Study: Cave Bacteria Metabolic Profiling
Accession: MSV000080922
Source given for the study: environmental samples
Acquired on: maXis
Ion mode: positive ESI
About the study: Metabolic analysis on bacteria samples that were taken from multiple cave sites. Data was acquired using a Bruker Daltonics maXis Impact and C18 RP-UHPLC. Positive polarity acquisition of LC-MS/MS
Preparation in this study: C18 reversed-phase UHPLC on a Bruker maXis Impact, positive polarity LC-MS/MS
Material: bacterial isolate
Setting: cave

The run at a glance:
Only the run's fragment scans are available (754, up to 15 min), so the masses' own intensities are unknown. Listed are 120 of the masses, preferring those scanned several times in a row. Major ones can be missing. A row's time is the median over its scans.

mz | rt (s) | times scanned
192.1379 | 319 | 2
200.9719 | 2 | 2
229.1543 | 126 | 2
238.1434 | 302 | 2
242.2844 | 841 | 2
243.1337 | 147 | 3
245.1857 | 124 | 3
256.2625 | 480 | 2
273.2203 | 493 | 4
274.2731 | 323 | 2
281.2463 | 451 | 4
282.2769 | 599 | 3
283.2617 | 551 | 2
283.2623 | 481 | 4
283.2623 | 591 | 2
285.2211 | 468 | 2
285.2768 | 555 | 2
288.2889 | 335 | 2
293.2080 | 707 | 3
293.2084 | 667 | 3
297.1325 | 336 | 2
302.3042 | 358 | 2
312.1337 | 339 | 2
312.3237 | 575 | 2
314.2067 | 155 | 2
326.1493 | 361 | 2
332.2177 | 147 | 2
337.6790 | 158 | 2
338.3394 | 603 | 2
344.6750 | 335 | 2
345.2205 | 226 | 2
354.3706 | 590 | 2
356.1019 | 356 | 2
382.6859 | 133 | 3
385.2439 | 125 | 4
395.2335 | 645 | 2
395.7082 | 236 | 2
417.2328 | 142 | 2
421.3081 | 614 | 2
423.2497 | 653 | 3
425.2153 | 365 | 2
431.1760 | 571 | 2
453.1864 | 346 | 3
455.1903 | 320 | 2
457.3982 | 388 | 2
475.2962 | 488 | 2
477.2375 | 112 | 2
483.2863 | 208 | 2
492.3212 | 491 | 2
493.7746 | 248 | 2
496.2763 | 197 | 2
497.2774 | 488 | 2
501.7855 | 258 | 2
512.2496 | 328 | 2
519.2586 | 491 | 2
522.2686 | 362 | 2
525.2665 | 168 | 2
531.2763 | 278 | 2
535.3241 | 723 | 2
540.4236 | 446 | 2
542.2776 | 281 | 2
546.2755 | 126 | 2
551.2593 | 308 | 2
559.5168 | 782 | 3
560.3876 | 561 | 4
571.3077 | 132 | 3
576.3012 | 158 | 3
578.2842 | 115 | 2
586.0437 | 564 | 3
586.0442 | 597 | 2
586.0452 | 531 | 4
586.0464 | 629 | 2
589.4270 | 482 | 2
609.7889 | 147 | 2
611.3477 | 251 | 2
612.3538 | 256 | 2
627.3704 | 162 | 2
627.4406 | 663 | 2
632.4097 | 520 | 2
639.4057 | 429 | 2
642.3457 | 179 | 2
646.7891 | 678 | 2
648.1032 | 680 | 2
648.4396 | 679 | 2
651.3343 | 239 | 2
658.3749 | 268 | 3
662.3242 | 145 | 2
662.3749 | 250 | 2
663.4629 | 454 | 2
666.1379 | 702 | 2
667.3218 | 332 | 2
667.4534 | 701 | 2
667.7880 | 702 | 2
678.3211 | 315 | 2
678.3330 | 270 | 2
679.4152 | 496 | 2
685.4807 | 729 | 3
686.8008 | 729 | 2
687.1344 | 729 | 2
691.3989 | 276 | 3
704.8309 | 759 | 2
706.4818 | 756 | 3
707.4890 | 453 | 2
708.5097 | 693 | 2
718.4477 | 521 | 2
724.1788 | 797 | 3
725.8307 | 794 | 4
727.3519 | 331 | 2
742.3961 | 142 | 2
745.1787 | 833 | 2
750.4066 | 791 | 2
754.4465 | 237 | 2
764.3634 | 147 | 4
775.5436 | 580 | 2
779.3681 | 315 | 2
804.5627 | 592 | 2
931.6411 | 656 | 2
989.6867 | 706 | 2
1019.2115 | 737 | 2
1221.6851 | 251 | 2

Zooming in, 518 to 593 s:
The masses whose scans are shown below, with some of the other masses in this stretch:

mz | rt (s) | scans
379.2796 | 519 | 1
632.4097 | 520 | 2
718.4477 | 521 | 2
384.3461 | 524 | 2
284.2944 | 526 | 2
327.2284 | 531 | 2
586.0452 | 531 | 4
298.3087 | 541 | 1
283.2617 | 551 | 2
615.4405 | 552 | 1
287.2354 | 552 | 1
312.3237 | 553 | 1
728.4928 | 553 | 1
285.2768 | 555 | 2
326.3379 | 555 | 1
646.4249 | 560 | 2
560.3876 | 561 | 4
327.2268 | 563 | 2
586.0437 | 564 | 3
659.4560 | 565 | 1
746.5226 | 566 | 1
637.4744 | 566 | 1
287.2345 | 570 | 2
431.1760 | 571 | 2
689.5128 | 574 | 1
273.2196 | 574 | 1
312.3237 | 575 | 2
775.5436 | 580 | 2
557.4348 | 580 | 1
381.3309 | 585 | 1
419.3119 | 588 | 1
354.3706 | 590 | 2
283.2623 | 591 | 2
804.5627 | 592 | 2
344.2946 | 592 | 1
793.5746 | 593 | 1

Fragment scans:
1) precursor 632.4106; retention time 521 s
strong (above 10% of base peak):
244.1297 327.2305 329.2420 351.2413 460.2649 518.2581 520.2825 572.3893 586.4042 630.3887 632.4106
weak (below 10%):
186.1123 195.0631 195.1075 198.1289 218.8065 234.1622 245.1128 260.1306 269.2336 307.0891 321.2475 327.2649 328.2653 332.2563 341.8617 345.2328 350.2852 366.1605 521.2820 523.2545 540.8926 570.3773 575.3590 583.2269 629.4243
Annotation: Tentative composition C34H59NNaO8+. This scan alone may not settle the call. Confidence 0.73.
Assigned peaks: 632.4106: C34H59NNaO8+ (precursor); 586.4042: C33H57NNaO6+ (loss of CH2O2); 575.3590: C31H52NaO8+ (loss of C3H7N); 572.3893: C32H55NNaO6+ (loss of C2H4O2); 520.2825: C26H43NNaO8+ (loss of C8H16); 460.2649: C24H39NNaO6+ (loss of C10H20O2); 350.2852: C23H37NNa+; 329.2420: C20H34NaO2+; 328.2653: C22H34NO+; 260.1306: C15H18NO3+; 245.1128: C13H18NaO3+; 244.1297: C13H19NNaO2+; 198.1289: C14H16N+

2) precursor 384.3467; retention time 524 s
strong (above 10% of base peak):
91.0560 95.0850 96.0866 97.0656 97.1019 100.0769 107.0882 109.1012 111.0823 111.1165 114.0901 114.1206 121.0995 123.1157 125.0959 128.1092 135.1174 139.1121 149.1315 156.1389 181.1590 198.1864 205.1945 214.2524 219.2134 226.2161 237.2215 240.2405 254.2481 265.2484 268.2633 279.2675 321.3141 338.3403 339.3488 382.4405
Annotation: Tentative composition C23H46NO3+. Confidence 0.58.
Assigned peaks: 338.3403: C22H44NO+ (loss of CH2O2); 321.3141: C22H41O+ (loss of CH5NO2); 279.2675: C19H35O+ (loss of C4H11NO2); 268.2633: C17H34NO+ (loss of C6H12O2); 254.2481: C16H32NO+ (loss of C7H14O2); 237.2215: C16H29O+ (loss of C7H17NO2); 226.2161: C14H28NO+ (loss of C9H18O2); 214.2524: C14H32N+ (loss of C9H14O3); 205.1945: C15H25+; 198.1864: C12H24NO+ (loss of C11H22O2); 181.1590: C12H21O+; 156.1389: C9H18NO+; 149.1315: C11H17+; 139.1121: C9H15O+; 135.1174: C10H15+; 125.0959: C8H13O+; 123.1157: C9H15+; 121.0995: C9H13+; 114.0901: C6H12NO+; 111.1165: C8H15+; 111.0823: C7H11O+; 109.1012: C8H13+; 100.0769: C5H10NO+; 97.1019: C7H13+; 97.0656: C6H9O+; 95.0850: C7H11+; 91.0560: C7H7+

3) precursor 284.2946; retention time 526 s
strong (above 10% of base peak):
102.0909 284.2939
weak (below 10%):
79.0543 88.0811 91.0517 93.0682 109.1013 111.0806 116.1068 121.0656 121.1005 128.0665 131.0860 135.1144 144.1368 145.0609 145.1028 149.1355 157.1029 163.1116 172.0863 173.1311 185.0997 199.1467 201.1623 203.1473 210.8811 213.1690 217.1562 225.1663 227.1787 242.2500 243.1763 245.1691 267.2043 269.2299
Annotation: Tentative composition C18H38NO+.

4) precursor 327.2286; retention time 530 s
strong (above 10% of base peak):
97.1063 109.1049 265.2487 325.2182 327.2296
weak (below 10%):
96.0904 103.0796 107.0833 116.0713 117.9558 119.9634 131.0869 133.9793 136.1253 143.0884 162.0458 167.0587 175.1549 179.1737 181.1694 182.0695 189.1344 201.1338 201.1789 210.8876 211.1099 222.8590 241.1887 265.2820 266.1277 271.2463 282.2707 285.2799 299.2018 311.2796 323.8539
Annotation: Precursor loses C6H10O4 to 181.1694. Fragments with one fitting formula: 116.0713 C5H10NO2+. No confident formula. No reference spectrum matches.

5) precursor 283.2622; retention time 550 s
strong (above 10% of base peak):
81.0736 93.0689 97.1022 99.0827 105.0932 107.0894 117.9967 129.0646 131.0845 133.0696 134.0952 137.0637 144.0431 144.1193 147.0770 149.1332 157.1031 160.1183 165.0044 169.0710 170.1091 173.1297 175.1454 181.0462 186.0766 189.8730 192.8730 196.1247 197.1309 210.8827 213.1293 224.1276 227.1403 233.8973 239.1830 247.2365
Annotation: Tentative composition C18H35O2+. Much of the strong signal is not assigned to this ion.

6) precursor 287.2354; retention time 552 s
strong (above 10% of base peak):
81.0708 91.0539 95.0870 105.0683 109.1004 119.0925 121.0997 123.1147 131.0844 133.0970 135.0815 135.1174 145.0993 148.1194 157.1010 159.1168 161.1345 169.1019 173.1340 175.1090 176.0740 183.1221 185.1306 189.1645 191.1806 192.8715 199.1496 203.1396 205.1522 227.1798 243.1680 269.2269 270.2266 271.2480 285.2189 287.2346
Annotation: Tentative composition C20H31O+.

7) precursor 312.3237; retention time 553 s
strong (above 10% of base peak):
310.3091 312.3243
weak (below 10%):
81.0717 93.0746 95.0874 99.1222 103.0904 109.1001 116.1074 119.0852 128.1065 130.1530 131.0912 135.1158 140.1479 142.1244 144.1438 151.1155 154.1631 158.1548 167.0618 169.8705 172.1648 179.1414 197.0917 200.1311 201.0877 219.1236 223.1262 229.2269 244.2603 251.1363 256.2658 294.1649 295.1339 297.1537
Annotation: Precursor loses C5H8 to 244.2603. Fragments with one fitting formula: 95.0874 C7H11+, 81.0717 C6H9+. Formula candidates: C20H42NO+ 0.21. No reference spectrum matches.

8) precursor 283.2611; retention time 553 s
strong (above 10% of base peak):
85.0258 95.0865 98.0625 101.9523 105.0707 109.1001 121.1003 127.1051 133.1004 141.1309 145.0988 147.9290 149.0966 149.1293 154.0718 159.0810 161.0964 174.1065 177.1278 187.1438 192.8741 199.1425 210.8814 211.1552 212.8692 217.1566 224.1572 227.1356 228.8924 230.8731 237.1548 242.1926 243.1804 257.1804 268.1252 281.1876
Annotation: Tentative composition C18H35O2+. This scan alone may not settle the call. Much of the strong signal is not assigned to this ion.

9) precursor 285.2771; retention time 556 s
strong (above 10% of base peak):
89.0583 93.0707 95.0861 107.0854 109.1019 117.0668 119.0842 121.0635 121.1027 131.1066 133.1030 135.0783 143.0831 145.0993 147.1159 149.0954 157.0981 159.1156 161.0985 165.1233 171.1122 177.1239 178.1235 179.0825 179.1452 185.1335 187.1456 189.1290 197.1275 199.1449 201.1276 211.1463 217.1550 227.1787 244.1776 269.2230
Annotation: Tentative composition C18H37O2+. This scan alone may not settle the call. Much of the strong signal is not assigned to this ion.

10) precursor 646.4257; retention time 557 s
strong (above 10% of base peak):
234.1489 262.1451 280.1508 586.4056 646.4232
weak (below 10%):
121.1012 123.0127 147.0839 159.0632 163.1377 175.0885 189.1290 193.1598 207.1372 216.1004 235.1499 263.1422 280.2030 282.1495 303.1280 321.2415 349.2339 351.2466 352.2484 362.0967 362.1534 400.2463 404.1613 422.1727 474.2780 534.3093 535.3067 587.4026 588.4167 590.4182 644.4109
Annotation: Tentative composition C35H61NNaO8+. This scan alone may not settle the call. Confidence 0.73.
Assigned peaks: 646.4232: C35H61NNaO8+ (precursor); 586.4056: C33H57NNaO6+ (loss of C2H4O2); 534.3093: C27H45NNaO8+ (loss of C8H16); 474.2780: C25H41NNaO6+ (loss of C10H20O2); 400.2463: C22H35NNaO4+; 362.1534: C17H25NNaO6+; 280.1508: C13H23NNaO4+; 262.1451: C15H20NO3+; 235.1499: C18H19+; 193.1598: C13H21O+; 189.1290: C13H17O+; 159.0632: C5H12NaO4+; 121.1012: C9H13+

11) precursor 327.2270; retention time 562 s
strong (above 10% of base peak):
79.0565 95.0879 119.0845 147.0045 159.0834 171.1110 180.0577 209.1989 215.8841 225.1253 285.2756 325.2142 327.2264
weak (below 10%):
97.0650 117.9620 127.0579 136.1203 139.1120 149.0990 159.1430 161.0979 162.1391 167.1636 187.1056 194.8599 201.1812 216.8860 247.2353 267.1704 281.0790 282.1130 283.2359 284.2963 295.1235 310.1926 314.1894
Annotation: Tentative composition C20H32NaO2+. Another ion of the same compound would help confirm this.

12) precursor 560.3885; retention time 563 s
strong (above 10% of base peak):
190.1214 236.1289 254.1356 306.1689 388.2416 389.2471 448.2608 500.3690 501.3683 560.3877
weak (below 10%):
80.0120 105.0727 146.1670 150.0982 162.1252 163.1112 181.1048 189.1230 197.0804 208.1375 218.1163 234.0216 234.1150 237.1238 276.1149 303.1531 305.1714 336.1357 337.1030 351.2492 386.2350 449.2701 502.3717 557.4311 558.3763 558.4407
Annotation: C31H55NNaO6+; most likely C31H55NO6 as [M+Na]+. No structure assigned. Confidence 0.80.
Assigned peaks: 560.3877: C31H55NNaO6+ (precursor); 500.3690: C29H51NNaO4+ (loss of C2H4O2); 388.2416: C21H35NNaO4+ (loss of C10H20O2); 386.2350: C21H33NNaO4+ (loss of C10H22O2); 254.1356: C11H21NNaO4+; 236.1289: C13H18NO3+; 234.1150: C13H16NO3+; 189.1230: C11H18NaO+; 162.1252: C9H17NNa+

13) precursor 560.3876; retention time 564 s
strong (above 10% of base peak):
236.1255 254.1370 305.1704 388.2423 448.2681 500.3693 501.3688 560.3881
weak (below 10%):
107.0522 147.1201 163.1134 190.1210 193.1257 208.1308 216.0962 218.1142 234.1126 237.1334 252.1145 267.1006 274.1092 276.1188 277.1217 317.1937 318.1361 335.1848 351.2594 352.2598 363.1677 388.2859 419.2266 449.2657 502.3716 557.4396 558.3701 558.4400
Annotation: C31H55NNaO6+; most likely C31H55NO6 as [M+Na]+. No structure assigned. Confidence 0.79.
Assigned peaks: 560.3881: C31H55NNaO6+ (precursor); 500.3693: C29H51NNaO4+ (loss of C2H4O2); 448.2681: C23H39NNaO6+ (loss of C8H16); 388.2423: C21H35NNaO4+ (loss of C10H20O2); 352.2598: C22H35NNaO+; 305.1704: C16H26NaO4+; 276.1188: C13H19NNaO4+; 237.1334: C10H21O6+; 218.1142: C11H17NNaO2+; 208.1308: C10H19NNaO2+; 163.1134: C11H15O+

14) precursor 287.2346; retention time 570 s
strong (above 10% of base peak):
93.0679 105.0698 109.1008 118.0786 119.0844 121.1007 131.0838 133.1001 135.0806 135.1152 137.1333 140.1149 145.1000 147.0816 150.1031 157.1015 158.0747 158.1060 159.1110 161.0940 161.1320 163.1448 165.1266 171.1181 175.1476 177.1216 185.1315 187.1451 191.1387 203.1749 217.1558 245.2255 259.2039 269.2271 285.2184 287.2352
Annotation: Tentative composition C20H31O+. Confidence 0.87.
Assigned peaks: 287.2352: C20H31O+ (precursor); 269.2271: C20H29+ (loss of H2O); 259.2039: C18H27O+ (loss of C2H4); 245.2255: C18H29+ (loss of C2H2O); 185.1315: C14H17+ (loss of C6H14O); 175.1476: C13H19+ (loss of C7H12O); 171.1181: C13H15+ (loss of C7H16O); 165.1266: C11H17O+ (loss of C9H14); 161.1320: C12H17+ (loss of C8H14O); 157.1015: C12H13+ (loss of C8H18O); 147.0816: C10H11O+ (loss of C10H20); 145.1000: C11H13+ (loss of C9H18O); 137.1333: C10H17+ (loss of C10H14O); 135.1152: C10H15+ (loss of C10H16O); 135.0806: C9H11O+ (loss of C11H20); 133.1001: C10H13+ (loss of C10H18O); 131.0838: C10H11+ (loss of C10H20O); 121.1007: C9H13+ (loss of C11H18O); 119.0844: C9H11+ (loss of C11H20O); 109.1008: C8H13+ (loss of C12H18O); 105.0698: C8H9+ (loss of C12H22O)

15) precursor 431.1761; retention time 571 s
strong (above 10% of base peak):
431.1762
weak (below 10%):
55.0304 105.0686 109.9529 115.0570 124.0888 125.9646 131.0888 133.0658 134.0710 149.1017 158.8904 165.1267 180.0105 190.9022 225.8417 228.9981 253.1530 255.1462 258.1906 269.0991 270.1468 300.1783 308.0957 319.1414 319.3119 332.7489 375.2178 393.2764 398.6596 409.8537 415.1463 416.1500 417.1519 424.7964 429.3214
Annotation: Precursor loses C6H8O6 to 255.1462. Fragments with one fitting formula: 55.0304 C2H3N2+. No confident formula. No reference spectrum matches.

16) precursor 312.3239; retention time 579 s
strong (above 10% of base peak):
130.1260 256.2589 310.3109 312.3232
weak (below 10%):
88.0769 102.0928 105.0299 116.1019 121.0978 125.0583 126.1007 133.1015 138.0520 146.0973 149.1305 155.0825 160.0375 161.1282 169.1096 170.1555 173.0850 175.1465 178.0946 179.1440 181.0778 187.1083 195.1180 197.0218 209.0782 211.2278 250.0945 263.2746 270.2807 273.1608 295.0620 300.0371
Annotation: Tentative composition C20H42NO+. This scan alone may not settle the call.

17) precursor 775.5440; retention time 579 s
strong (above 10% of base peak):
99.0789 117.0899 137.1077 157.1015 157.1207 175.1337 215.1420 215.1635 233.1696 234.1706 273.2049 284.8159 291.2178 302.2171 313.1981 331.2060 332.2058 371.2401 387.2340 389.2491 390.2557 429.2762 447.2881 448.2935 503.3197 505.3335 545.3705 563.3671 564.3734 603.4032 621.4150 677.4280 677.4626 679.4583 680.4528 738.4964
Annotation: Tentative composition C42H80O10P+. This scan alone may not settle the call. Confidence 0.73.
Assigned peaks: 679.4583: C35H68O10P+ (loss of C7H12); 677.4626: C39H66O7P+; 621.4150: C32H62O9P+ (loss of C10H18O); 603.4032: C32H60O8P+ (loss of C10H20O2); 563.3671: C29H56O8P+; 447.2881: C23H44O6P+; 429.2762: C23H42O5P+; 291.2178: C15H31O5+; 273.2049: C15H29O4+; 215.1635: C12H23O3+; 215.1420: C15H19O+; 175.1337: C9H19O3+; 157.1207: C9H17O2+; 157.1015: C12H13+; 117.0899: C6H13O2+; 99.0789: C6H11O+

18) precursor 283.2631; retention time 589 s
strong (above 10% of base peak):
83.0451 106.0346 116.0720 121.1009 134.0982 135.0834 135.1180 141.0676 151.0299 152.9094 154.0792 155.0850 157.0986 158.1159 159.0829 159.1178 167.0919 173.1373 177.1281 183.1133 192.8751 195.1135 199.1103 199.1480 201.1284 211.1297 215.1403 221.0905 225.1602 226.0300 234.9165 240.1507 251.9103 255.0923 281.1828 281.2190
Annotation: Tentative composition C18H35O2+. This scan alone may not settle the call. Much of the strong signal is not assigned to this ion.

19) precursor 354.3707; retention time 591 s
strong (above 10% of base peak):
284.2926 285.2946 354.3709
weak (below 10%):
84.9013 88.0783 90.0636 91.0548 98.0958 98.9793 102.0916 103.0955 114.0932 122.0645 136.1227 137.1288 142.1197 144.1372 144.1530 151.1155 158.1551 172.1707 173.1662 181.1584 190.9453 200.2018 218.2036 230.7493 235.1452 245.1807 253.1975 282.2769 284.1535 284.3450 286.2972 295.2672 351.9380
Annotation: [M+H]+ of C23H47NO; probably amylamine-C18:0, CCCCCCCCCCCCCCCCCC(=O)NCCCCC or a near isomer. Confidence 0.75.
Assigned peaks: 354.3709: C23H48NO+ (precursor); 284.2926: C18H38NO+ (loss of C5H10); 172.1707: C10H22NO+ (loss of C13H26); 144.1372: C8H18NO+; 102.0916: C5H12NO+
Chance of each structure for C23H47NO [M+H]+: amylamine-C18:0, CCCCCCCCCCCCCCCCCC(=O)NCCCCC: 0.13; N-(3-methylbutyl)octadecanamide, CCCCCCCCCCCCCCCCCC(=O)NCCC(C)C: 0.10; N-undecyldodecanamide, CCCCCCCCCCCNC(=O)CCCCCCCCCCC: 0.06; something else: 0.71

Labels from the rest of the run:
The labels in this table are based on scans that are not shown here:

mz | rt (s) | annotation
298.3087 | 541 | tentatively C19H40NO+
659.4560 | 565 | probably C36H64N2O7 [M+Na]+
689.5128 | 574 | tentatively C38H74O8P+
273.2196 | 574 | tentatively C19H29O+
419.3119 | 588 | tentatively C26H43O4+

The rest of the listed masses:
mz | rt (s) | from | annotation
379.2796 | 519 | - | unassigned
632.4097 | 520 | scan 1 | tentatively C34H59NNaO8+
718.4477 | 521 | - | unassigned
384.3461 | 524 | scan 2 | tentatively C23H46NO3+
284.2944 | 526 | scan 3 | tentatively C18H38NO+
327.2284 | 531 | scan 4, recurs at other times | unassigned (perhaps background, or a peak's tail)
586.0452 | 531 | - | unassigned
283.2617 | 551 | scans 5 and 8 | tentatively C18H35O2+ (the spectrum may be mixed)
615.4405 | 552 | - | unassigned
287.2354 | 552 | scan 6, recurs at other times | tentatively C20H31O+ (perhaps background, or a peak's tail)
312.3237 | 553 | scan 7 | unassigned
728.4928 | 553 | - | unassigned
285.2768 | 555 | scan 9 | tentatively C18H37O2+ (the spectrum may be mixed)
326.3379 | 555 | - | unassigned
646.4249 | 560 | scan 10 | tentatively C35H61NNaO8+
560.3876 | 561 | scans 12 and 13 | probably C31H55NO6 [M+Na]+
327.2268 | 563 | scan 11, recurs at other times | tentatively C20H32NaO2+ (perhaps background, or a peak's tail)
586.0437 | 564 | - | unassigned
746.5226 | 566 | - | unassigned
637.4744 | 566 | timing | probably [M+H]+ of the molecule that gives 659.4560 (C36H64N2O7)
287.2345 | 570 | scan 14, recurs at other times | tentatively C20H31O+ (perhaps background, or a peak's tail)
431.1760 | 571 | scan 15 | unassigned
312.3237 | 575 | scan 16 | tentatively C20H42NO+
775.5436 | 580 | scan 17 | tentatively C42H80O10P+
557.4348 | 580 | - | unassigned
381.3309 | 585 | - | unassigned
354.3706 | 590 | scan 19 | likely amylamine-C18:0 or an isomer, C23H47NO [M+H]+
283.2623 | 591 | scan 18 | tentatively C18H35O2+ (the spectrum may be mixed)
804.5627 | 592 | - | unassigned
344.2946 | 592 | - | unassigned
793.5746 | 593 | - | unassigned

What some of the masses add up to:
- At 565 s, 2 masses probably come from one molecule, C36H64N2O7: 659.4560 [M+Na]+ and 637.4744 [M+H]+.